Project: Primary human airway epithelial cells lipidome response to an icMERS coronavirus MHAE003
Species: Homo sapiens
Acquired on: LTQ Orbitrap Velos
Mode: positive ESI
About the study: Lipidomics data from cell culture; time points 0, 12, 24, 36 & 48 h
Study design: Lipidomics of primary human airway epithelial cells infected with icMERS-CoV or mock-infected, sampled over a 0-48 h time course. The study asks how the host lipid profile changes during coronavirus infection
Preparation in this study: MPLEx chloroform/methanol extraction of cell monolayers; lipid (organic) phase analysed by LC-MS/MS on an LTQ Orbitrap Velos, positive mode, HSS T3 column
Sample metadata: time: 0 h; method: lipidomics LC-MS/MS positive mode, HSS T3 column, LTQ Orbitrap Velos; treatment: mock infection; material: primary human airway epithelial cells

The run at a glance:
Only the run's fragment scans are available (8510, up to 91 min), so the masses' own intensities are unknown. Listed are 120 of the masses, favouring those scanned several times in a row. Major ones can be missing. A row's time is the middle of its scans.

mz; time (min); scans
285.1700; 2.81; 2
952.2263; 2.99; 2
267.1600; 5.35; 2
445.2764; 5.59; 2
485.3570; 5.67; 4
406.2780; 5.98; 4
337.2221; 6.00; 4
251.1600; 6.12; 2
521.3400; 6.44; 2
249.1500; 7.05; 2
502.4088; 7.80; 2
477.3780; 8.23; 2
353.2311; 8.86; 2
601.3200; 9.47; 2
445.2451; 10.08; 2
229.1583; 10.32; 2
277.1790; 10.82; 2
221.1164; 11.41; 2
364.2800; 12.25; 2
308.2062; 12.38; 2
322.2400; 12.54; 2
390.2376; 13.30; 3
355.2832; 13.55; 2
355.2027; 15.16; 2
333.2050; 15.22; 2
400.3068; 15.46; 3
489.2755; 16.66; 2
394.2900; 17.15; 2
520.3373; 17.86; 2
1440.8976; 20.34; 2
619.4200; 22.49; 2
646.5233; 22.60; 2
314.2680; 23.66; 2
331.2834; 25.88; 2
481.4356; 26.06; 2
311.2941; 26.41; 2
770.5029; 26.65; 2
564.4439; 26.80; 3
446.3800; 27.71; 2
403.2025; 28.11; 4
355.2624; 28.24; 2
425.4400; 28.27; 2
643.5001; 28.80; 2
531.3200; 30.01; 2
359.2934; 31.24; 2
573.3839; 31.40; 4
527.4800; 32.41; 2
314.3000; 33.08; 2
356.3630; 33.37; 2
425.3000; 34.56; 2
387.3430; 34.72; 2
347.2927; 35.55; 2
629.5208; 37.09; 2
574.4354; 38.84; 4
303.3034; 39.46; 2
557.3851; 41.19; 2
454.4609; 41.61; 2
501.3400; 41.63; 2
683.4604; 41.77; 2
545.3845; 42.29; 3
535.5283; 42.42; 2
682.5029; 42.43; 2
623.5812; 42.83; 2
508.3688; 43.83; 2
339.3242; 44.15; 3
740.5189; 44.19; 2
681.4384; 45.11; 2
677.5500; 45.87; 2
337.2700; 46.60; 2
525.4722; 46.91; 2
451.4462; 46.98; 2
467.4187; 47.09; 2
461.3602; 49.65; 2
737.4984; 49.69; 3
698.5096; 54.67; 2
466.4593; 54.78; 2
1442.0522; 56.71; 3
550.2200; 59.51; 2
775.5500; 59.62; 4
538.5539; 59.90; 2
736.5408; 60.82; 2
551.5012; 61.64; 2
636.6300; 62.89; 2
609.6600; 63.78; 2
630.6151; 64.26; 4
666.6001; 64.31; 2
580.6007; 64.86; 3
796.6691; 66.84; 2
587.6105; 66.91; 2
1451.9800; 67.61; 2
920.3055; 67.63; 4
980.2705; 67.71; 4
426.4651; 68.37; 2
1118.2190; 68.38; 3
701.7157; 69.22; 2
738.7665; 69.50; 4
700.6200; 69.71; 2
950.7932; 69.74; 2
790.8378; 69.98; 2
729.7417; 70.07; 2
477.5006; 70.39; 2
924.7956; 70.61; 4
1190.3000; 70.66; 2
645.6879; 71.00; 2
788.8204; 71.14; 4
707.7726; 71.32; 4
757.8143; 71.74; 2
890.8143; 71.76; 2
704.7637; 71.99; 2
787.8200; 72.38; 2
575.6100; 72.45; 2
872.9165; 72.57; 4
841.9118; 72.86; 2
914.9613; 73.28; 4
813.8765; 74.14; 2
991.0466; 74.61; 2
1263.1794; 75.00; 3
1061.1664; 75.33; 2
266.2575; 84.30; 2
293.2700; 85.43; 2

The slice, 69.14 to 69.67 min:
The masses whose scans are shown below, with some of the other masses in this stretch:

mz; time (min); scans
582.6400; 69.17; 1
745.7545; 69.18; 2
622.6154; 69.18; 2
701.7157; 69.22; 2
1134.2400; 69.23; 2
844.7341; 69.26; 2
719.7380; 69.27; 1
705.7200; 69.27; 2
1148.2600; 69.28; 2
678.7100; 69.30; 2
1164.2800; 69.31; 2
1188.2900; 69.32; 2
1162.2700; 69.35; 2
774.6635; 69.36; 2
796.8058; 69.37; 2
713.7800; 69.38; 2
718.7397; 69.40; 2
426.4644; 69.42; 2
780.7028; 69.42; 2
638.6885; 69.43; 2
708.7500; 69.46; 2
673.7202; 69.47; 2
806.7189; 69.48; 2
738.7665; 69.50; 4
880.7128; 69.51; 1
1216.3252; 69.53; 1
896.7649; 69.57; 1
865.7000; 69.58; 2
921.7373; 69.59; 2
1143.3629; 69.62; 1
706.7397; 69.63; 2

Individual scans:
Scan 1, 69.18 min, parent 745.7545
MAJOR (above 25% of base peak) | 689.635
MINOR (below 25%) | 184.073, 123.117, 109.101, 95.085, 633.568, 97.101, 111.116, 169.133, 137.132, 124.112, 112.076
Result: Small ions: 123.117 C9H15+, 111.116 C8H15+, 109.101 C8H13+, 97.101 C7H13+, 95.085 C7H11+. Formula: undetermined. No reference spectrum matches.

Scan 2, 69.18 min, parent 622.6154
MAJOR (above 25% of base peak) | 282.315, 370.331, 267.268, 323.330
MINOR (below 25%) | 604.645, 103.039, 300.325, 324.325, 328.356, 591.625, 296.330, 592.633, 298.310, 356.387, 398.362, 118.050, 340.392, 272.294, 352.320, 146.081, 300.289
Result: Ion formula probably C40H80NO3+. A better scan would help confirm this.
Peaks:
- 103.039 = C4H7O3+
- 118.050 = C4H8NO3+
- 267.268 = C18H35O+
- 272.294 = C17H38NO+
- 282.315 = C19H40N+
- 296.330 = C20H42N+
- 298.310 = C19H40NO+
- 300.325 = C19H42NO+
- 323.330 = C22H43O+
- 324.325 = C21H42NO+
- 328.356 = C21H46NO+
- 340.392 = C23H50N+
- 352.320 = C22H42NO2+
- 356.387 = C23H50NO+
- 370.331 = C22H44NO3+
- 398.362 = C24H48NO3+

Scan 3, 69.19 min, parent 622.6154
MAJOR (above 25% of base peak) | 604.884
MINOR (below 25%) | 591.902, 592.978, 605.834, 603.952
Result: Ion formula probably C40H80NO3+. A better scan would help confirm this.

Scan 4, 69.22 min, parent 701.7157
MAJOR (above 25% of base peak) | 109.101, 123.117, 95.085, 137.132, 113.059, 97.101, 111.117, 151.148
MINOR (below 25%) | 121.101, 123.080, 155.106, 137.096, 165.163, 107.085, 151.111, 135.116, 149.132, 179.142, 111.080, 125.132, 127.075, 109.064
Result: Tentative formulas, best first: C48H93O2+ 0.65. Assuming C48H93O2+: assigned product ions: 179.142 C12H19O+, 165.163 C12H21+, 155.106 C9H15O2+, 151.148 C11H19+, 151.111 C10H15O+, 149.132 C11H17+, 137.132 C10H17+, 137.096 C9H13O+, 135.116 C10H15+, 127.075 C7H11O2+, 125.132 C9H17+, 123.117 C9H15+, 123.080 C8H11O+, 121.101 C9H13+, 113.059 C6H9O2+, 111.117 C8H15+, 111.080 C7H11O+, 109.101 C8H13+, 109.064 C7H9O+, 107.085 C8H11+, 97.101 C7H13+, 95.085 C7H11+. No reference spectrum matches.

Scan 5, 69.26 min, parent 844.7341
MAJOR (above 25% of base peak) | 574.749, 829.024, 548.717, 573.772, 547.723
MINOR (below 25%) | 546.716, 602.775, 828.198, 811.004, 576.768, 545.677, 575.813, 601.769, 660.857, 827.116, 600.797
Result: Ion formula probably C53H98NO6+. Much of the strong signal is not assigned to this ion.

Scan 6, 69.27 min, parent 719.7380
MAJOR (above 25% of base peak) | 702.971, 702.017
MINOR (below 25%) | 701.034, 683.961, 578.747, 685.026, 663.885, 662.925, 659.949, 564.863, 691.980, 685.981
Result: Ion formula probably C47H95N2O2+. Another ion of the same compound would help confirm this. Much of the strong signal is not assigned to this ion.

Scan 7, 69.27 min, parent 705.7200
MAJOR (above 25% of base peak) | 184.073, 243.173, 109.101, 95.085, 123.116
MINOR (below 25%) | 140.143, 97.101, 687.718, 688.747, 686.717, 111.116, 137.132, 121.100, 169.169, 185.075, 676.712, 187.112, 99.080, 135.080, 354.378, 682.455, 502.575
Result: Small ions: 169.169 C10H21N2+, 140.143 C9H18N+, 137.132 C10H17+, 123.116 C9H15+, 111.116 C8H15+, 109.101 C8H13+, 97.101 C7H13+, 95.085 C7H11+. Formula: undetermined. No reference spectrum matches.

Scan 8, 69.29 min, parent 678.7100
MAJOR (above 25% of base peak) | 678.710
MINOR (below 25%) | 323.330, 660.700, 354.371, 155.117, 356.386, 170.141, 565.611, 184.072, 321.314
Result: Ion formula probably C45H92NO2+.
Peaks:
- 323.330 = C22H43O+
- 354.371 = C23H48NO+
- 356.386 = C23H50NO+
- 660.700 = C45H90NO+ (H2O lost)
- 678.710 = C45H92NO2+ precursor

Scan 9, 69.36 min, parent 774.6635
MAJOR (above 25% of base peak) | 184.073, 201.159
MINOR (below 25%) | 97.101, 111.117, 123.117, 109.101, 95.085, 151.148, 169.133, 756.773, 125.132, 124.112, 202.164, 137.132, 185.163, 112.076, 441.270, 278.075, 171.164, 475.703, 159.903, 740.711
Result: Small ions: 151.148 C11H19+, 137.132 C10H17+, 125.132 C9H17+, 124.112 C8H14N+, 123.117 C9H15+, 111.117 C8H15+, 109.101 C8H13+, 97.101 C7H13+, 95.085 C7H11+. Formula: undetermined. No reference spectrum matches.

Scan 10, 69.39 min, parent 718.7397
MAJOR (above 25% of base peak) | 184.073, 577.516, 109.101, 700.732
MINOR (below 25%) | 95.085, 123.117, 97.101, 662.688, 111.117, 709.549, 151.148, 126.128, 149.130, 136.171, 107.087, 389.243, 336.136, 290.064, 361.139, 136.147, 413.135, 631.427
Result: Losses from the precursor: H2O to 700.732. Small ions: 151.148 C11H19+, 126.128 C8H16N+, 123.117 C9H15+, 111.117 C8H15+, 109.101 C8H13+, 97.101 C7H13+, 95.085 C7H11+. Formula: undetermined. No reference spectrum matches.

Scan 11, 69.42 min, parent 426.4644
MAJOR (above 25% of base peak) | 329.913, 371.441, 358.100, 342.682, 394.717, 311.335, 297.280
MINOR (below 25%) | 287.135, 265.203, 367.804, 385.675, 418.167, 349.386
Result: The ion is C28H60NO+. A better scan would help confirm this. Much of the strong signal is not assigned to this ion.

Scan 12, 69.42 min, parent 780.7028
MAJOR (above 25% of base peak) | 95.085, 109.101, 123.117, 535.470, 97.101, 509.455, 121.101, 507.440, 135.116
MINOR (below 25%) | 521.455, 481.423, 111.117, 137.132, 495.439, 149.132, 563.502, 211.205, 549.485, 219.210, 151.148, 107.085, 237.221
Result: [M+NH4]+ of TG 45:1, C48H90O6 (rule-based lipid annotation). Sum composition; the individual chains are not resolved.
Peaks:
- 95.085 = C7H11+
- 97.101 = C7H13+
- 107.085 = C8H11+
- 109.101 = C8H13+
- 111.117 = C8H15+
- 121.101 = C9H13+
- 123.117 = C9H15+
- 135.116 = C10H15+
- 137.132 = C10H17+
- 149.132 = C11H17+
- 151.148 = C11H19+
- 211.205 = C14H27O+
- 219.210 = C16H27+
- 237.221 = C16H29O+
- 481.423 = C30H57O4+
- 495.439 = C31H59O4+
- 507.440 = C32H59O4+
- 509.455 = C32H61O4+
- 521.455 = C33H61O4+
- 535.470 = C34H63O4+
- 549.485 = C35H65O4+
- 563.502 = C36H67O4+

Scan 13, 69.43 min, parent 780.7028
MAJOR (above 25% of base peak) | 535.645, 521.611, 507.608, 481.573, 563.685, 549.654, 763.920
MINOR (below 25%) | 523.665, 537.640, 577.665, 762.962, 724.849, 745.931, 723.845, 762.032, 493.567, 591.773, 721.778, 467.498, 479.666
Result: The ion is C48H94NO6+. A better scan would help confirm this.

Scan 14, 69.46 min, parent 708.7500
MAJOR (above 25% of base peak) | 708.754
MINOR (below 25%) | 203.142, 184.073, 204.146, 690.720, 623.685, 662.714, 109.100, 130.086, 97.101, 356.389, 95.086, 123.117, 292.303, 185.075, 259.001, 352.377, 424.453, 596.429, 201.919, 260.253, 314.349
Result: Small ions: 123.117 C9H15+, 109.100 C8H13+, 97.101 C7H13+, 95.086 C7H11+. Formula: undetermined. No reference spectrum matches.

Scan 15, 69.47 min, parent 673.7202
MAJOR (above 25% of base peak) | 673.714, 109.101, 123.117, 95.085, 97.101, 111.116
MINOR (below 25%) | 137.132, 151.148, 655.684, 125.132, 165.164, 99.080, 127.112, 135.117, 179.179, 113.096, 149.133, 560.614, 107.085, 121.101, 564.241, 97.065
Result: Small ions: 165.164 C12H21+, 151.148 C11H19+, 149.133 C11H17+, 137.132 C10H17+, 135.117 C10H15+, 127.112 C8H15O+, 125.132 C9H17+, 123.117 C9H15+, 121.101 C9H13+, 111.116 C8H15+, 109.101 C8H13+, 107.085 C8H11+, 97.101 C7H13+, 95.085 C7H11+. Tentative formulas, best first: C47H93O+ 0.42. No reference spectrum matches.

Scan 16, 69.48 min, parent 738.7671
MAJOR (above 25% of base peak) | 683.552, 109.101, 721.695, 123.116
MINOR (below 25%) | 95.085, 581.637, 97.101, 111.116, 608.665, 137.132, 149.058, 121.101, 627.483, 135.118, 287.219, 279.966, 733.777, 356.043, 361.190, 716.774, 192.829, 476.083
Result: Small ions: 137.132 C10H17+, 123.116 C9H15+, 121.101 C9H13+, 111.116 C8H15+, 109.101 C8H13+, 97.101 C7H13+, 95.085 C7H11+. Formula: undetermined. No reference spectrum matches.

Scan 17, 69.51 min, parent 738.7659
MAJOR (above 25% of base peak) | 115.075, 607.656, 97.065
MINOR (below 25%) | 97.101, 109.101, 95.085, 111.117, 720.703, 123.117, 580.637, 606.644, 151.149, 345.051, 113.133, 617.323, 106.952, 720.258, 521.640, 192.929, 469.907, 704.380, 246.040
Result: Small ions: 151.149 C11H19+, 123.117 C9H15+, 113.133 C8H17+, 111.117 C8H15+, 109.101 C8H13+, 97.101 C7H13+, 95.085 C7H11+. Formula: undetermined. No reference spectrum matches.

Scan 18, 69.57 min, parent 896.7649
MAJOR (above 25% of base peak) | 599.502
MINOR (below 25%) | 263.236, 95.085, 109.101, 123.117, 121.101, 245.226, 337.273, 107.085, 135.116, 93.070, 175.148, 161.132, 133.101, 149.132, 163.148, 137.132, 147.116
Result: Lipid: TG 54:6 (C57H98O6, [M+NH4]+).
Peaks:
- 93.070 = C7H9+
- 95.085 = C7H11+
- 107.085 = C8H11+
- 109.101 = C8H13+
- 121.101 = C9H13+
- 123.117 = C9H15+
- 133.101 = C10H13+
- 135.116 = C10H15+
- 137.132 = C10H17+
- 149.132 = C11H17+
- 161.132 = C12H17+
- 163.148 = C12H19+
- 175.148 = C13H19+
- 245.226 = C18H29+
- 263.236 = C18H31O+
- 337.273 = C21H37O3+
- 599.502 = C39H67O4+

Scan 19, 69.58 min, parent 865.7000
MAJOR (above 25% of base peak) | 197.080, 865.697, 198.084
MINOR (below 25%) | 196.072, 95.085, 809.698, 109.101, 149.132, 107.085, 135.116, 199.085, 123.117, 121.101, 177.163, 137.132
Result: Small ions: 149.132 C11H17+, 109.101 C8H13+, 95.085 C7H11+. Formula: undetermined. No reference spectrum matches.

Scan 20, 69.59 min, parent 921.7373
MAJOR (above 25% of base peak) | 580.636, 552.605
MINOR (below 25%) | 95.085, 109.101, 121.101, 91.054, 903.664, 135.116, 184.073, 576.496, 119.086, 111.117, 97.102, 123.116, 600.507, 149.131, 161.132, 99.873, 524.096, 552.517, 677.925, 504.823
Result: Small ions: 161.132 C12H17+, 135.116 C10H15+, 123.116 C9H15+, 121.101 C9H13+, 119.086 C9H11+, 111.117 C8H15+, 109.101 C8H13+, 97.102 C7H13+, 95.085 C7H11+, 91.054 C7H7+. Formula: undetermined. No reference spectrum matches.

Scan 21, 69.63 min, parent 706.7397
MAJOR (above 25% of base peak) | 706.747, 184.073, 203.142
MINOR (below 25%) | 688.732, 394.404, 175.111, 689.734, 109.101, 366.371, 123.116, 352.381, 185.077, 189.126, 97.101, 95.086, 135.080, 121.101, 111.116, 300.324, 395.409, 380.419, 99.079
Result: Losses from the precursor: H2O to 688.732. Small ions: 123.116 C9H15+, 121.101 C9H13+, 111.116 C8H15+, 109.101 C8H13+, 97.101 C7H13+, 95.086 C7H11+. Formula: undetermined. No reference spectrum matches.

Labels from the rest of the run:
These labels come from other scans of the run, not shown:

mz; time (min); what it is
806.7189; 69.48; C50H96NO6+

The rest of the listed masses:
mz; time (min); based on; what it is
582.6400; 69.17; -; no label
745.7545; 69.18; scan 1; no label
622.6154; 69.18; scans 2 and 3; tentatively C40H80NO3+
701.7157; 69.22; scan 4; no label
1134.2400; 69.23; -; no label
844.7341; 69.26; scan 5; tentatively C53H98NO6+ (the spectrum may be mixed)
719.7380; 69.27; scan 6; tentatively C47H95N2O2+ (the spectrum may be mixed)
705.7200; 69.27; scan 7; no label
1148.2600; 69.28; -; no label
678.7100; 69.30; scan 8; tentatively C45H92NO2+
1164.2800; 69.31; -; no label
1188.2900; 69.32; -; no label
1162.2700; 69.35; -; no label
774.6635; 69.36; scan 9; no label
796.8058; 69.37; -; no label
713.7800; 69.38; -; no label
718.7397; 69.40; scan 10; no label
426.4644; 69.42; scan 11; probably C28H60NO+ (the spectrum may be mixed)
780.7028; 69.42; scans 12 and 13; TG 45:1, C48H90O6 [M+NH4]+
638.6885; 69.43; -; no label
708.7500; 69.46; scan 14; no label
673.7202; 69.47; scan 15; no label
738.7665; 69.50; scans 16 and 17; no label
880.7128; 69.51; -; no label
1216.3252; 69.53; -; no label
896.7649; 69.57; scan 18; TG 54:6, C57H98O6 [M+NH4]+
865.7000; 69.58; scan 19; no label
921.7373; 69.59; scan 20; no label
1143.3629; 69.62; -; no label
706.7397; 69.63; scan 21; no label